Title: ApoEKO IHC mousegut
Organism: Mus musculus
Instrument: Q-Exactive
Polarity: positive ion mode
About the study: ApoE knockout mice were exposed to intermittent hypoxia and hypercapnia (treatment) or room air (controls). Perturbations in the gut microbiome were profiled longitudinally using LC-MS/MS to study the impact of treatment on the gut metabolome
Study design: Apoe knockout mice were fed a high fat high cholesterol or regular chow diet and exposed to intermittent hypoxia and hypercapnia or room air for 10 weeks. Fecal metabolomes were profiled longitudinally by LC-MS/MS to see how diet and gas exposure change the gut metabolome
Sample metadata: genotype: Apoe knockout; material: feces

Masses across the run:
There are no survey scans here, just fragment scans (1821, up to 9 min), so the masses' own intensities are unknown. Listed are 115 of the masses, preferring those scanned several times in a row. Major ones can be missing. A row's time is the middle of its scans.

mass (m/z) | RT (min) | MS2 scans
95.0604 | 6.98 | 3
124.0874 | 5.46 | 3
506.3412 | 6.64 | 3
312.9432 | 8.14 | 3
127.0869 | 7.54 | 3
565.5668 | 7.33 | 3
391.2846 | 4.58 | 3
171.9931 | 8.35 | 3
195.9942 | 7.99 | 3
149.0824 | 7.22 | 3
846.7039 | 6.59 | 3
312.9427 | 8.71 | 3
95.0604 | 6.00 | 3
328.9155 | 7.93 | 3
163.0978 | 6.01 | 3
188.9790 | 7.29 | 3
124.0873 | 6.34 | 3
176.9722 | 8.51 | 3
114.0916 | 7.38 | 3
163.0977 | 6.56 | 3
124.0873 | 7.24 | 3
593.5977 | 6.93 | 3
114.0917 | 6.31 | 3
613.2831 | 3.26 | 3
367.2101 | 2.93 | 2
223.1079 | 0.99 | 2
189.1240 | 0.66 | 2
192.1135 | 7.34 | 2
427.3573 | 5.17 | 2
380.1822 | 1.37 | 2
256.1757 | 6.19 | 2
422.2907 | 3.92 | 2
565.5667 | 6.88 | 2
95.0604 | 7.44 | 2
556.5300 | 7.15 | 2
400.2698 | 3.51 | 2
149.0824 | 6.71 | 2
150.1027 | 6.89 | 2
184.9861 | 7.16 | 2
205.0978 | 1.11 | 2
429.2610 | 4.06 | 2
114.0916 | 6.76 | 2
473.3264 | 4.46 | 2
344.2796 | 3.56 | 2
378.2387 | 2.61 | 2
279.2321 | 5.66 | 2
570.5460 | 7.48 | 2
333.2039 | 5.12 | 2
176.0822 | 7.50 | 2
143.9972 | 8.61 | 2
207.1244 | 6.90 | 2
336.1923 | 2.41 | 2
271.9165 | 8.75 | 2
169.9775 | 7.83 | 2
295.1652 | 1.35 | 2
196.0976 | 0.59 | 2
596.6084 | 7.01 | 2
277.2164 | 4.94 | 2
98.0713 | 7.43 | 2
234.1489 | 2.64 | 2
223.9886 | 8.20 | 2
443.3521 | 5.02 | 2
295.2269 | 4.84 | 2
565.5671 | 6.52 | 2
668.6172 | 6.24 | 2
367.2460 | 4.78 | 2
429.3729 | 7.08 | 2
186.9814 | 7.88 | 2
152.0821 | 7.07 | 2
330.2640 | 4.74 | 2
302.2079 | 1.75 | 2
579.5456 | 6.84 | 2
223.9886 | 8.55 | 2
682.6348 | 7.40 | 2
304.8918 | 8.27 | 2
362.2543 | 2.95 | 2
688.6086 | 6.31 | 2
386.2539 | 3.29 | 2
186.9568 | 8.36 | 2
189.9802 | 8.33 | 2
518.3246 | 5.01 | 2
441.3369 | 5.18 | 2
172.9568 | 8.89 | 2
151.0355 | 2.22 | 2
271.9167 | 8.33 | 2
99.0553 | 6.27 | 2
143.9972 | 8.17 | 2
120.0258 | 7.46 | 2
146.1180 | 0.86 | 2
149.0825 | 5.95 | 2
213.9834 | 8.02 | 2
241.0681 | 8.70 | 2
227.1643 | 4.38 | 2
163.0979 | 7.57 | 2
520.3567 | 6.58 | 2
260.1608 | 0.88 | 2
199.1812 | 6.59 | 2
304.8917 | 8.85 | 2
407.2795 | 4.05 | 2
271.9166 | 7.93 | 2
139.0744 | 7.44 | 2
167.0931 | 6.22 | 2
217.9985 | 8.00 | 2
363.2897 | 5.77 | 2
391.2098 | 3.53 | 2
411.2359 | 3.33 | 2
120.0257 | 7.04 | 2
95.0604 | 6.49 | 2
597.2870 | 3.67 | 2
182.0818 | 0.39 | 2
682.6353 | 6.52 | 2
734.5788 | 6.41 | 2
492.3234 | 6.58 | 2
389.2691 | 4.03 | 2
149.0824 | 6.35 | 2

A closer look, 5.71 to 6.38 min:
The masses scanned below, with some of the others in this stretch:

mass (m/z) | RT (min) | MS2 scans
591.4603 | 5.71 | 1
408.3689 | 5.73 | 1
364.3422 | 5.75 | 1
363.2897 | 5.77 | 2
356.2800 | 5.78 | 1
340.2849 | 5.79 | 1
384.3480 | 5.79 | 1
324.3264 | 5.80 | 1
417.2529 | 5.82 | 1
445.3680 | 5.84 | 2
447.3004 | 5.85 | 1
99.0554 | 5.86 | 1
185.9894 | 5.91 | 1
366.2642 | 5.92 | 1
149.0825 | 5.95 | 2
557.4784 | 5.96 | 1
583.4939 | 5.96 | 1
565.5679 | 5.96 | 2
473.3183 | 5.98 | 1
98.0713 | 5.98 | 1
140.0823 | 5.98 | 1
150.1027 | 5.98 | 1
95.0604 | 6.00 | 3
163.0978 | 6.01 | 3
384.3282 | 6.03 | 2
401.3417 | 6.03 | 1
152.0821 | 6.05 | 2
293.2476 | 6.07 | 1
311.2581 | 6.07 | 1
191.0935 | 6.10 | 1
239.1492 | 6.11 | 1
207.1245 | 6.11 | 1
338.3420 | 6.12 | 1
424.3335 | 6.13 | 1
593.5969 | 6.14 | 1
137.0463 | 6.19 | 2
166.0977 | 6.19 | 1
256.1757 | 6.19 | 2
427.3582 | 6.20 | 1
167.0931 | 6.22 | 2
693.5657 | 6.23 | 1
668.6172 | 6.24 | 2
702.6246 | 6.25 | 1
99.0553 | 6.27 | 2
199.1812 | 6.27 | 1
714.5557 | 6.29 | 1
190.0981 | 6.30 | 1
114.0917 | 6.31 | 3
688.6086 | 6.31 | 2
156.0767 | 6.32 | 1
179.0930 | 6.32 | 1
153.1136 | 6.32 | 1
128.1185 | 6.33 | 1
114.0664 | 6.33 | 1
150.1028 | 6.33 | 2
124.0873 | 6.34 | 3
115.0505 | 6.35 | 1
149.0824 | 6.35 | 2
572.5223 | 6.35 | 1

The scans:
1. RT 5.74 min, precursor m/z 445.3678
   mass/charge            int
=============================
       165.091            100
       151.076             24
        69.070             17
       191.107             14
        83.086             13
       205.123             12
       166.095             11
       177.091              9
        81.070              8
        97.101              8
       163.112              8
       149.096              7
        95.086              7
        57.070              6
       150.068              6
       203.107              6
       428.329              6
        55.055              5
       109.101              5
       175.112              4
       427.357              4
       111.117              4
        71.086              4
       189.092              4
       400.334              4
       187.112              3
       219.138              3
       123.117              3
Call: Composition C29H49O3+; not identified further. Estimated probability 1.00.
Assigned peaks: 55.055 C4H7+ | 57.070 C4H9+ | 69.070 C5H9+ | 81.070 C6H9+ | 83.086 C6H11+ | 95.086 C7H11+ | 97.101 C7H13+ | 109.101 C8H13+ | 111.117 C8H15+ | 149.096 C10H13O+ | 151.076 C9H11O2+ | 163.112 C11H15O+ | 165.091 C10H13O2+ | 175.112 C12H15O+ | 177.091 C11H13O2+ | 191.107 C12H15O2+ | 203.107 C13H15O2+ | 205.123 C13H17O2+ | 427.357 C29H47O2+ (loss of H2O)

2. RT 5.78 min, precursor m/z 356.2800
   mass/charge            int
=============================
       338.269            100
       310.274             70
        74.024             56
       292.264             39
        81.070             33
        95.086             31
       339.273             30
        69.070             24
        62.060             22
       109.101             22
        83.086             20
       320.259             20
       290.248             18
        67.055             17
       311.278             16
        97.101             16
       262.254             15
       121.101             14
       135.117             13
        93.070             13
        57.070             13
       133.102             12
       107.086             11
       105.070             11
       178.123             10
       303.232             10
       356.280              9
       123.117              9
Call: Ion C20H38NO4+, likely [M+H]+ of C20H37NO4; structure open. Estimated probability 0.96.
Assigned peaks: 57.070 C4H9+ | 62.060 C2H8NO+ | 67.055 C5H7+ | 69.070 C5H9+ | 74.024 C2H4NO2+ | 81.070 C6H9+ | 83.086 C6H11+ | 93.070 C7H9+ | 95.086 C7H11+ | 97.101 C7H13+ | 105.070 C8H9+ | 107.086 C8H11+ | 109.101 C8H13+ | 121.101 C9H13+ | 123.117 C9H15+ | 133.102 C10H13+ | 135.117 C10H15+ | 178.123 C11H16NO+ | 262.254 C18H32N+ (loss of C2H6O4) | 290.248 C19H32NO+ | 292.264 C19H34NO+ (loss of CH2O2 + H2O) | 303.232 C20H31O2+ (loss of 2 H2O + NH3) | 310.274 C19H36NO2+ (loss of CH2O2) | 320.259 C20H34NO2+ (loss of 2 H2O) | 338.269 C20H36NO3+ (loss of H2O) | 356.280 C20H38NO4+ precursor

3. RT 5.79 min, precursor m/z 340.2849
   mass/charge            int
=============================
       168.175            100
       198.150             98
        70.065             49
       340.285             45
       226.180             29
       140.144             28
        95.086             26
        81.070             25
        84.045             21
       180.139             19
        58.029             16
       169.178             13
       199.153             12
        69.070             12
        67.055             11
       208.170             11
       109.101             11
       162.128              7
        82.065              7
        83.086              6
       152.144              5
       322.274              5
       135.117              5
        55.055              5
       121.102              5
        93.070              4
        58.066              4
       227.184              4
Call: Composition C20H38NO3+; not identified further. Estimated probability 0.99.
Assigned peaks: 55.055 C4H7+ | 58.029 C2H4NO+ | 58.066 C3H8N+ | 67.055 C5H7+ | 69.070 C5H9+ | 70.065 C4H8N+ | 81.070 C6H9+ | 82.065 C5H8N+ | 83.086 C6H11+ | 84.045 C4H6NO+ | 93.070 C7H9+ | 95.086 C7H11+ | 109.101 C8H13+ | 121.102 C9H13+ | 135.117 C10H15+ | 140.144 C9H18N+ | 152.144 C10H18N+ (loss of C10H20O3) | 162.128 C11H16N+ | 168.175 C11H22N+ (loss of C9H16O3) | 180.139 C11H18NO+ (loss of C9H20O2) | 198.150 C11H20NO2+ (loss of C9H18O) | 208.170 C13H22NO+ (loss of C7H16O2) | 226.180 C13H24NO2+ (loss of C7H14O) | 322.274 C20H36NO2+ (loss of H2O) | 340.285 C20H38NO3+ precursor

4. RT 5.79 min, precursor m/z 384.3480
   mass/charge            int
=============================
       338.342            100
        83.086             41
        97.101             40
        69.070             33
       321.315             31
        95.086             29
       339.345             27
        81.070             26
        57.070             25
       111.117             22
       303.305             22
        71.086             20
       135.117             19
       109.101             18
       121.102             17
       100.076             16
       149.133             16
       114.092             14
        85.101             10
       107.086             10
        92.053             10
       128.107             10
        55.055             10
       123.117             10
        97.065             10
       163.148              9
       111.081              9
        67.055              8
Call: Ion C23H46NO3+, likely [M+H]+ of C23H45NO3; structure open. Estimated probability 0.98.
Assigned peaks: 55.055 C4H7+ | 57.070 C4H9+ | 67.055 C5H7+ | 69.070 C5H9+ | 71.086 C5H11+ | 81.070 C6H9+ | 83.086 C6H11+ | 85.101 C6H13+ | 95.086 C7H11+ | 97.065 C6H9O+ | 97.101 C7H13+ | 100.076 C5H10NO+ | 107.086 C8H11+ | 109.101 C8H13+ | 111.081 C7H11O+ | 111.117 C8H15+ | 114.092 C6H12NO+ | 121.102 C9H13+ | 123.117 C9H15+ | 128.107 C7H14NO+ | 135.117 C10H15+ | 149.133 C11H17+ | 163.148 C12H19+ | 303.305 C22H39+ | 321.315 C22H41O+ (loss of CH5NO2) | 338.342 C22H44NO+ (loss of CH2O2)

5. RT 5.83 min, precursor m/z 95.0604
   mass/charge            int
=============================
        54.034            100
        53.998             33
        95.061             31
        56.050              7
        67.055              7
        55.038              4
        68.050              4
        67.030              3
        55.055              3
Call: Composition C5H7N2+; not identified further. Estimated probability 1.00.
Assigned peaks: 54.034 C3H4N+ (loss of C2H3N) | 56.050 C3H6N+ (loss of C2HN) | 95.061 C5H7N2+ precursor

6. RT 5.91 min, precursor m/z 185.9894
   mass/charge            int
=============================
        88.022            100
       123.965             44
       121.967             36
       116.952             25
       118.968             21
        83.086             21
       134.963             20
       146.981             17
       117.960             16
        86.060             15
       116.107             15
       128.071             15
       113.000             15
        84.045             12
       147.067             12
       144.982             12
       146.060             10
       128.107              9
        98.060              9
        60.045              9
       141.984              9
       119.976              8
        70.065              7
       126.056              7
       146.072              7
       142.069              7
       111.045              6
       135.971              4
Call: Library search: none. Ranked ion formulas (unconfirmed): C3H8NO4S2+, score 0.13.

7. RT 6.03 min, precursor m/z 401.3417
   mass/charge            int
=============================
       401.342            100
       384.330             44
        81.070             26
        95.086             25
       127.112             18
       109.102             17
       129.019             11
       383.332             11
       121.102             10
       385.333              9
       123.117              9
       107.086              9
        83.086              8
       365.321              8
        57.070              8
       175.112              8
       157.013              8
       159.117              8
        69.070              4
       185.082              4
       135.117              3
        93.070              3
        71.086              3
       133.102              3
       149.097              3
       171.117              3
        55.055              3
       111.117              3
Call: Composition C27H45O2+; not identified further. Estimated probability 1.00.
Assigned peaks: 55.055 C4H7+ | 57.070 C4H9+ | 69.070 C5H9+ | 71.086 C5H11+ | 81.070 C6H9+ | 83.086 C6H11+ | 93.070 C7H9+ | 95.086 C7H11+ | 107.086 C8H11+ | 109.102 C8H13+ | 111.117 C8H15+ | 121.102 C9H13+ | 123.117 C9H15+ | 127.112 C8H15O+ | 133.102 C10H13+ | 135.117 C10H15+ | 149.097 C10H13O+ | 159.117 C12H15+ | 171.117 C13H15+ | 175.112 C12H15O+ | 365.321 C27H41+ (loss of 2 H2O) | 383.332 C27H43O+ (loss of H2O) | 401.342 C27H45O2+ precursor

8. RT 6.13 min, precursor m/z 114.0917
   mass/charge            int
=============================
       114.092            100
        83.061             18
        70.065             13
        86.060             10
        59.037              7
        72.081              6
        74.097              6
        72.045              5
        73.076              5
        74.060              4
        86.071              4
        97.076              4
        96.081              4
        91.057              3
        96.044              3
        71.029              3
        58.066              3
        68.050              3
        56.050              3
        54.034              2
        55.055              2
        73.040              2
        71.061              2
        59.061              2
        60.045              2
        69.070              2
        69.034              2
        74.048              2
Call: Ion C6H12NO+, likely [M+H]+ of C6H11NO; structure open. Estimated probability 0.75.
Chance of each structure for C6H11NO [M+H]+: Caprolactam, OC1=NCCCCC1 48% | 3-iminohexan-2-one, CCCC(=N)C(C)=O 6% | something else 46%
Assigned peaks: 54.034 C3H4N+ (loss of C3H8O) | 55.055 C4H7+ (loss of C2H5NO) | 56.050 C3H6N+ (loss of C3H6O) | 58.066 C3H8N+ (loss of C3H4O) | 60.045 C2H6NO+ (loss of C4H6) | 68.050 C4H6N+ (loss of C2H6O) | 69.034 C4H5O+ (loss of C2H7N) | 69.070 C5H9+ (loss of CH3NO) | 70.065 C4H8N+ (loss of C2H4O) | 72.045 C3H6NO+ (loss of C3H6) | 72.081 C4H10N+ (loss of C2H2O) | 74.060 C3H8NO+ (loss of C3H4) | 86.060 C4H8NO+ (loss of C2H4) | 96.081 C6H10N+ (loss of H2O) | 114.092 C6H12NO+ precursor

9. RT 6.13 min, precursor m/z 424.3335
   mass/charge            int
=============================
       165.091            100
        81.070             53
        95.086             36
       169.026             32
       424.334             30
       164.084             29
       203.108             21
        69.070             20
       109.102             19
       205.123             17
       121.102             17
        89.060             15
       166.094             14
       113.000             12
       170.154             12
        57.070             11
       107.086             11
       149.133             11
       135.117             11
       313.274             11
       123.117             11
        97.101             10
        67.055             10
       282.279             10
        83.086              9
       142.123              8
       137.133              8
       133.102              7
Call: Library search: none. No confident formula. Low-mass fragments fit 170.154 C10H20NO+, 149.133 C11H17+, 142.123 C8H16NO+, 137.133 C10H17+, 135.117 C10H15+, 133.102 C10H13+, 123.117 C9H15+, 121.102 C9H13+, 109.102 C8H13+, 107.086 C8H11+, 97.101 C7H13+, 95.086 C7H11+, 89.060 C4H9O2+, 83.086 C6H11+, 81.070 C6H9+, 69.070 C5H9+, 67.055 C5H7+, 57.070 C4H9+.

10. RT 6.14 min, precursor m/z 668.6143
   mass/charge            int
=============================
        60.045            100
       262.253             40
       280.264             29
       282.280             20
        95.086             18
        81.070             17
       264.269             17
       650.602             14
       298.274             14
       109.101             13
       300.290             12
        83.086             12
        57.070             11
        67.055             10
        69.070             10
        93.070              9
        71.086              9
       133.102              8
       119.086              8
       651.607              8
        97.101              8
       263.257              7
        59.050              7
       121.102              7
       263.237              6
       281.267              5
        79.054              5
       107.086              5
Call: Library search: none. No confident formula. Low-mass fragments fit 133.102 C10H13+, 121.102 C9H13+, 119.086 C9H11+, 109.101 C8H13+, 107.086 C8H11+, 97.101 C7H13+, 95.086 C7H11+, 93.070 C7H9+, 83.086 C6H11+, 81.070 C6H9+, 79.054 C6H7+, 71.086 C5H11+, 69.070 C5H9+, 67.055 C5H7+, 60.045 C2H6NO+, 59.050 C3H7O+, 57.070 C4H9+.

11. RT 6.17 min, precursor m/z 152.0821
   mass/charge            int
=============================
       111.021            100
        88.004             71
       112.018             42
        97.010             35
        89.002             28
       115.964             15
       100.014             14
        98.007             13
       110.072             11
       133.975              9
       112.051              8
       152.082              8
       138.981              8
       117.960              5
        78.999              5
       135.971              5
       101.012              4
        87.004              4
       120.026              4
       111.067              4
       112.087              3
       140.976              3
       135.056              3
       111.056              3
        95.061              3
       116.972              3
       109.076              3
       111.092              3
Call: Ion formula probably C7H10N3O+. This spectrum alone may not be enough to confirm it. Much of the strong signal is not assigned to this ion.

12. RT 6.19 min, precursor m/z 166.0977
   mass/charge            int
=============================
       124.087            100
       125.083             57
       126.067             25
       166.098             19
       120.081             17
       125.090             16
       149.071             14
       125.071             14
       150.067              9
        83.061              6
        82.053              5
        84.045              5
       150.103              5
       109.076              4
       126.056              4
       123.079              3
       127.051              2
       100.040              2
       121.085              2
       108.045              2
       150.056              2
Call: Ion C8H12N3O+, likely [M+H]+ of C8H11N3O; structure open. Estimated probability 0.86.
Chance of each structure for C8H11N3O [M+H]+: N-(2,5-dimethylpyrimidin-4-yl)acetamide, CC(=O)Nc1nc(C)ncc1C (in silico) 9% | CC(=O)Nc1cnc(C)nc1C (in silico) 4% | CC(=O)Nc1nc(C)cnc1C (in silico) 4% | something else 83%
Assigned peaks: 83.061 C4H7N2+ (loss of C4H5NO) | 84.045 C4H6NO+ (loss of C4H6N2) | 109.076 C6H9N2+ (loss of C2H3NO) | 124.087 C6H10N3+ (loss of C2H2O) | 125.071 C6H9N2O+ (loss of C2H3N) | 126.067 C5H8N3O+ (loss of C3H4) | 149.071 C8H9N2O+ (loss of NH3) | 150.067 C7H8N3O+ (loss of CH4) | 166.098 C8H12N3O+ precursor

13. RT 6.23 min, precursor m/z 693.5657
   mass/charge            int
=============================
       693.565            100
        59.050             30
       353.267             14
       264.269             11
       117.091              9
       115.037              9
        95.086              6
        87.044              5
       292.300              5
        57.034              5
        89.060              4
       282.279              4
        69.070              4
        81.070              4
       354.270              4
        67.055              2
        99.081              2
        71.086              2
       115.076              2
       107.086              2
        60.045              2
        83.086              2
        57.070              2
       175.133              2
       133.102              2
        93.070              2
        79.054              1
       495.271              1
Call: Ion formula probably C40H78NaO7+. Estimated probability 0.78.
Assigned peaks: 57.034 C3H5O+ | 57.070 C4H9+ | 59.050 C3H7O+ | 67.055 C5H7+ | 69.070 C5H9+ | 71.086 C5H11+ | 79.054 C6H7+ | 81.070 C6H9+ | 83.086 C6H11+ | 87.044 C4H7O2+ | 93.070 C7H9+ | 95.086 C7H11+ | 99.081 C6H11O+ | 107.086 C8H11+ | 115.037 C3H8NaO3+ | 115.076 C6H11O2+ | 117.091 C6H13O2+ | 133.102 C10H13+ | 175.133 C9H19O3+ | 353.267 C19H38NaO4+ | 693.565 C40H78NaO7+ precursor

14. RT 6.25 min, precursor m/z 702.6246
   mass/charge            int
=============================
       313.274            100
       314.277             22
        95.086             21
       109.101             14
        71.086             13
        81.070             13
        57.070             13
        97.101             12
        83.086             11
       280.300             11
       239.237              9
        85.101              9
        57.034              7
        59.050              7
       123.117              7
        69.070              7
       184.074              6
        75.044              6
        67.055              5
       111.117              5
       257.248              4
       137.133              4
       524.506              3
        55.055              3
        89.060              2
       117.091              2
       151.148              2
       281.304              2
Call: Ion C41H84NO7+, likely [M+NH4]+ of C41H80O7; structure open. Estimated probability 0.72.
Assigned peaks: 57.034 C3H5O+ | 57.070 C4H9+ | 59.050 C3H7O+ | 67.055 C5H7+ | 69.070 C5H9+ | 71.086 C5H11+ | 75.044 C3H7O2+ | 81.070 C6H9+ | 83.086 C6H11+ | 85.101 C6H13+ | 95.086 C7H11+ | 97.101 C7H13+ | 109.101 C8H13+ | 111.117 C8H15+ | 123.117 C9H15+ | 239.237 C16H31O+ | 280.300 C19H38N+ | 313.274 C19H37O3+

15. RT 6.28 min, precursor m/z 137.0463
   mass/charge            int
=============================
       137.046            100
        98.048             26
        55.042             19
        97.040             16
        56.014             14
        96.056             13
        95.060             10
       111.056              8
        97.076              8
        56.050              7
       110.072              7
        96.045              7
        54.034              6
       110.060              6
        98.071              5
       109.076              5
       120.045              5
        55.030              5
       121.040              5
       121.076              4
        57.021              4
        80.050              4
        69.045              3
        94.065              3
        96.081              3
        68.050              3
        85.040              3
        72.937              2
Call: Ion C5H5N4O+, likely [M+H]+ of C5H4N4O; structure open.

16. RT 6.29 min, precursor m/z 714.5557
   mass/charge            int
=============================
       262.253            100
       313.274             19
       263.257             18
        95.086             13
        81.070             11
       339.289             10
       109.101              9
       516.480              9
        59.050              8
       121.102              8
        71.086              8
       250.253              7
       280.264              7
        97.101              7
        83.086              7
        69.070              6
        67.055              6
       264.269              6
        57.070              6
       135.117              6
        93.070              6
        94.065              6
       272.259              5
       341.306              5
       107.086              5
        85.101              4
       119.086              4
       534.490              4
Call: Tentatively the lipid HexCer 34:2;O3 (C40H75NO9, [M+H]+). Estimated probability 0.65.
Assigned peaks: 57.070 C4H9+ | 59.050 C3H7O+ | 67.055 C5H7+ | 69.070 C5H9+ | 71.086 C5H11+ | 81.070 C6H9+ | 83.086 C6H11+ | 85.101 C6H13+ | 93.070 C7H9+ | 94.065 C6H8N+ | 95.086 C7H11+ | 97.101 C7H13+ | 107.086 C8H11+ | 109.101 C8H13+ | 119.086 C9H11+ | 121.102 C9H13+ | 135.117 C10H15+ | 250.253 C17H32N+ | 262.253 C18H32N+ | 264.269 C18H34N+ | 272.259 C16H34NO2+ | 280.264 C18H34NO+ | 313.274 C19H37O3+ | 339.289 C21H39O3+ | 341.306 C21H41O3+ | 516.480 C34H62NO2+ (loss of C6H14O7) | 534.490 C34H64NO3+ (loss of C6H12O6)

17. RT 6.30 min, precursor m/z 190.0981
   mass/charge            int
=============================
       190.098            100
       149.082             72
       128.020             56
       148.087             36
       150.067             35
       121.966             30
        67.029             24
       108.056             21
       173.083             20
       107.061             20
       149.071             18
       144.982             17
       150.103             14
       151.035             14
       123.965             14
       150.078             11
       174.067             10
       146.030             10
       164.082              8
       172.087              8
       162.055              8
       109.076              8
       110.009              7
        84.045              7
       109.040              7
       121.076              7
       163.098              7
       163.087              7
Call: Ion formula probably C10H12N3O+. This spectrum alone may not be enough to confirm it.

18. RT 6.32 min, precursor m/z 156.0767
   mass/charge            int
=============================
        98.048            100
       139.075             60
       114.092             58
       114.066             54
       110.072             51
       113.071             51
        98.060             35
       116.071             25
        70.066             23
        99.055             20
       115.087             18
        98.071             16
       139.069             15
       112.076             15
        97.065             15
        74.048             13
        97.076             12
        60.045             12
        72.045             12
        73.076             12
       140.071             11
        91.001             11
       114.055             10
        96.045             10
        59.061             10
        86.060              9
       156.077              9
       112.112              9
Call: Ion C6H10N3O2+, likely [M+H]+ of C6H9N3O2; structure open. Estimated probability 0.72.
Assigned peaks: 59.061 C2H7N2+ (loss of C4H3NO2) | 60.045 C2H6NO+ (loss of C4H4N2O) | 70.066 C4H8N+ (loss of C2H2N2O2) | 72.045 C3H6NO+ (loss of C3H4N2O) | 73.076 C3H9N2+ (loss of C3HNO2) | 86.060 C4H8NO+ (loss of C2H2N2O) | 96.045 C5H6NO+ (loss of CH4N2O) | 97.076 C5H9N2+ (loss of CHNO2) | 98.060 C5H8NO+ (loss of CH2N2O) | 98.071 C4H8N3+ (loss of C2H2O2) | 99.055 C4H7N2O+ (loss of C2H3NO) | 110.072 C5H8N3+ (loss of CH2O2) | 113.071 C5H9N2O+ (loss of HNCO) | 114.055 C5H8NO2+ (loss of CH2N2) | 114.066 C4H8N3O+ (loss of C2H2O) | 116.071 C5H10NO2+ (loss of CN2) | 139.075 C6H9N3O+• | 156.077 C6H10N3O2+ precursor

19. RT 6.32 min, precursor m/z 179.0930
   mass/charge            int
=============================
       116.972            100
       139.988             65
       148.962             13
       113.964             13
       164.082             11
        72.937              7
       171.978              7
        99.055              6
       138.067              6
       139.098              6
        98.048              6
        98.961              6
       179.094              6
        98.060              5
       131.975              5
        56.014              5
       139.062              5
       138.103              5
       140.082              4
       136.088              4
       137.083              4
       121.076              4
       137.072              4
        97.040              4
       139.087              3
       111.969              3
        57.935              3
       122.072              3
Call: Ion formula probably C8H11N4O+. This ion alone may not settle the call. Much of the strong signal is not assigned to this ion.

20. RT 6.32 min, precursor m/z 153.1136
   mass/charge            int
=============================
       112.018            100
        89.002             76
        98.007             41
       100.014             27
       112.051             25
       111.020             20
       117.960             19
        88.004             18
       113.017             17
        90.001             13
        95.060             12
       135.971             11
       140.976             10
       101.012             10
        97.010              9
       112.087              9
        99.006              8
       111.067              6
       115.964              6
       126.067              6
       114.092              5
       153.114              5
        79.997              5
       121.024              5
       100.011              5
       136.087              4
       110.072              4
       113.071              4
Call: Ion formula probably C7H13N4+. This ion alone may not settle the call. Much of the strong signal is not assigned to this ion.

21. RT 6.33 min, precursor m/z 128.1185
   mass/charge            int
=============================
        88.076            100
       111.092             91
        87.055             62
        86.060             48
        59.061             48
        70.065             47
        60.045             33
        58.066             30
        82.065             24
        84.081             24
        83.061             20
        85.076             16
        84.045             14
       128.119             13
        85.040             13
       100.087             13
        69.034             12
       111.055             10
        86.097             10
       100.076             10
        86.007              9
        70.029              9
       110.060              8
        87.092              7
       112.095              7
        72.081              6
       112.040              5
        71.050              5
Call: Composition C6H14N3+; not identified further. This ion alone may not settle the call. Estimated probability 0.96.
Assigned peaks: 58.066 C3H8N+ (loss of C3H6N2) | 59.061 C2H7N2+ (loss of C4H7N) | 70.065 C4H8N+ (loss of C2H6N2) | 72.081 C4H10N+ (loss of C2H4N2) | 82.065 C5H8N+ (loss of CH6N2) | 83.061 C4H7N2+ (loss of C2H7N) | 84.081 C5H10N+ (loss of CH4N2) | 85.076 C4H9N2+ (loss of C2H5N) | 86.097 C5H12N+ (loss of CH2N2) | 87.092 C4H11N2+ (loss of C2H3N) | 100.087 C4H10N3+ (loss of C2H4) | 111.092 C6H11N2+ (loss of NH3) | 128.119 C6H14N3+ precursor

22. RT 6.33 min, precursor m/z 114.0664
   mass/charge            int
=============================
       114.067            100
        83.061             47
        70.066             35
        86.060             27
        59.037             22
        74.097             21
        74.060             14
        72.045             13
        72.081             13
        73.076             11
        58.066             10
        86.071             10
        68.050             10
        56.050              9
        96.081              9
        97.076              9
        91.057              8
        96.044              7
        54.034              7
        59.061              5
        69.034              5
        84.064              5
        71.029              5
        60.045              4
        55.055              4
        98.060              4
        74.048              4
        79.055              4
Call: Composition C4H8N3O+; not identified further. May be an in-source fragment.

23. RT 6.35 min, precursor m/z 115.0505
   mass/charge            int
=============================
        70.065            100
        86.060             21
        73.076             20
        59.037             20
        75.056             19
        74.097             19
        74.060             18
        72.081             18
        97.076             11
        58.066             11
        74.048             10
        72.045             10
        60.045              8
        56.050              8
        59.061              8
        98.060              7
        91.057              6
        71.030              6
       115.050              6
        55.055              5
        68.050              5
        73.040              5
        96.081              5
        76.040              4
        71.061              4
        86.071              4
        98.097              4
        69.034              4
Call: Ion formula probably C4H7N2O2+. This spectrum alone may not be enough to confirm it.

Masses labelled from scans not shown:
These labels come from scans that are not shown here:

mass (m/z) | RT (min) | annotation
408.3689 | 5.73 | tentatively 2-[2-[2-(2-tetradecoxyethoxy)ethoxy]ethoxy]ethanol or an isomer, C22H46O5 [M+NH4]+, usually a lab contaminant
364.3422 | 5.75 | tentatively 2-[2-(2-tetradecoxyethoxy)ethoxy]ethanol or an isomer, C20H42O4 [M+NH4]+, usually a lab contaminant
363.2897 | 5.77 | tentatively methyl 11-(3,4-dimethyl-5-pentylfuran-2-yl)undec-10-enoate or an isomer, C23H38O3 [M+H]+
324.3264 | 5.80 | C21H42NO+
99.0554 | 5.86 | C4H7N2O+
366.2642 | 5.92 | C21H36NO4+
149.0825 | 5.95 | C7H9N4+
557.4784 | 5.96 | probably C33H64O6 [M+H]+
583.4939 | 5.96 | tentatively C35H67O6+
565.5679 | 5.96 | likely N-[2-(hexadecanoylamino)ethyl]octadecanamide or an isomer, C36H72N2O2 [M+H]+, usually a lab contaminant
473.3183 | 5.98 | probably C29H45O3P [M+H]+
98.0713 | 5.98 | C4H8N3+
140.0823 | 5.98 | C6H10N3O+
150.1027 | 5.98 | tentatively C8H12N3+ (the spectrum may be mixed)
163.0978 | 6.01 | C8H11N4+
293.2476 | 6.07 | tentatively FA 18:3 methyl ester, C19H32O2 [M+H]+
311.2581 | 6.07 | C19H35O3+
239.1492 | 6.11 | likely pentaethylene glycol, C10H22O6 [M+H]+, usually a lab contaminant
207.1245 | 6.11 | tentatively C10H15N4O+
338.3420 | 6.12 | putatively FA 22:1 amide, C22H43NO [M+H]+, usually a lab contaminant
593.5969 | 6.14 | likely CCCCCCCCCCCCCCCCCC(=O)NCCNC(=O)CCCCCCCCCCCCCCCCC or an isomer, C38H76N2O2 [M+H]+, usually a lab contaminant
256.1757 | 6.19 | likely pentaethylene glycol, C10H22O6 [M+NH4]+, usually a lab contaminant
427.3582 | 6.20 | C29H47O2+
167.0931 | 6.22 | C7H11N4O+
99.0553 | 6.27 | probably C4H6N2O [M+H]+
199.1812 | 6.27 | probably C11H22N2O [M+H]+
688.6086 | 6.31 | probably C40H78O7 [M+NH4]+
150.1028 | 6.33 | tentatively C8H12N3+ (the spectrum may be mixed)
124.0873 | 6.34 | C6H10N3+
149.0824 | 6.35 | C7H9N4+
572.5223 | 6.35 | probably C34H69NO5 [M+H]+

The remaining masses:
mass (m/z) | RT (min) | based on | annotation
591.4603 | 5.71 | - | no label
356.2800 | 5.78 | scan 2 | probably C20H37NO4 [M+H]+
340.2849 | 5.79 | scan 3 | C20H38NO3+
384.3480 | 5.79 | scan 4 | probably C23H45NO3 [M+H]+
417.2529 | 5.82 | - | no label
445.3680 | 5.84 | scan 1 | C29H49O3+
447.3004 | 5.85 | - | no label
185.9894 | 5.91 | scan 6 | no label
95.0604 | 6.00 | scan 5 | C5H7N2+
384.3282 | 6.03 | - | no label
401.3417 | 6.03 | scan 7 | C27H45O2+
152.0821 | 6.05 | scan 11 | tentatively C7H10N3O+ (the spectrum may be mixed)
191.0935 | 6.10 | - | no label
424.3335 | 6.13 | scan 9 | no label
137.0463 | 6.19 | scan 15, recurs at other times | probably C5H4N4O [M+H]+ (perhaps background, or a peak's tail)
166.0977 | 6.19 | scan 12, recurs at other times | probably C8H11N3O [M+H]+ (perhaps background, or a peak's tail)
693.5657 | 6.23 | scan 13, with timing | probably [M+Na]+ of the molecule that gives 688.6086 (C40H78O7)
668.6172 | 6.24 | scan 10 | no label
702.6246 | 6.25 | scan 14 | probably C41H80O7 [M+NH4]+
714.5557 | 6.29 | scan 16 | tentatively HexCer 34:2;O3, C40H75NO9 [M+H]+
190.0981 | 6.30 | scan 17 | tentatively C10H12N3O+
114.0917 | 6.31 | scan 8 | probably C6H11NO [M+H]+
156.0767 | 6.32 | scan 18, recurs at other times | probably C6H9N3O2 [M+H]+ (perhaps background, or a peak's tail)
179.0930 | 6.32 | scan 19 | tentatively C8H11N4O+ (the spectrum may be mixed)
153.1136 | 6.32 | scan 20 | tentatively C7H13N4+ (the spectrum may be mixed)
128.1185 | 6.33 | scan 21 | probably C6H14N3+
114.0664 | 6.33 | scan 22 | probably C4H8N3O+
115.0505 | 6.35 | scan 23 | tentatively C4H7N2O2+

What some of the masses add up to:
- At 6.31 min, 2 masses probably come from one molecule, C40H78O7: 688.6086 [M+NH4]+ and 693.5657 [M+Na]+.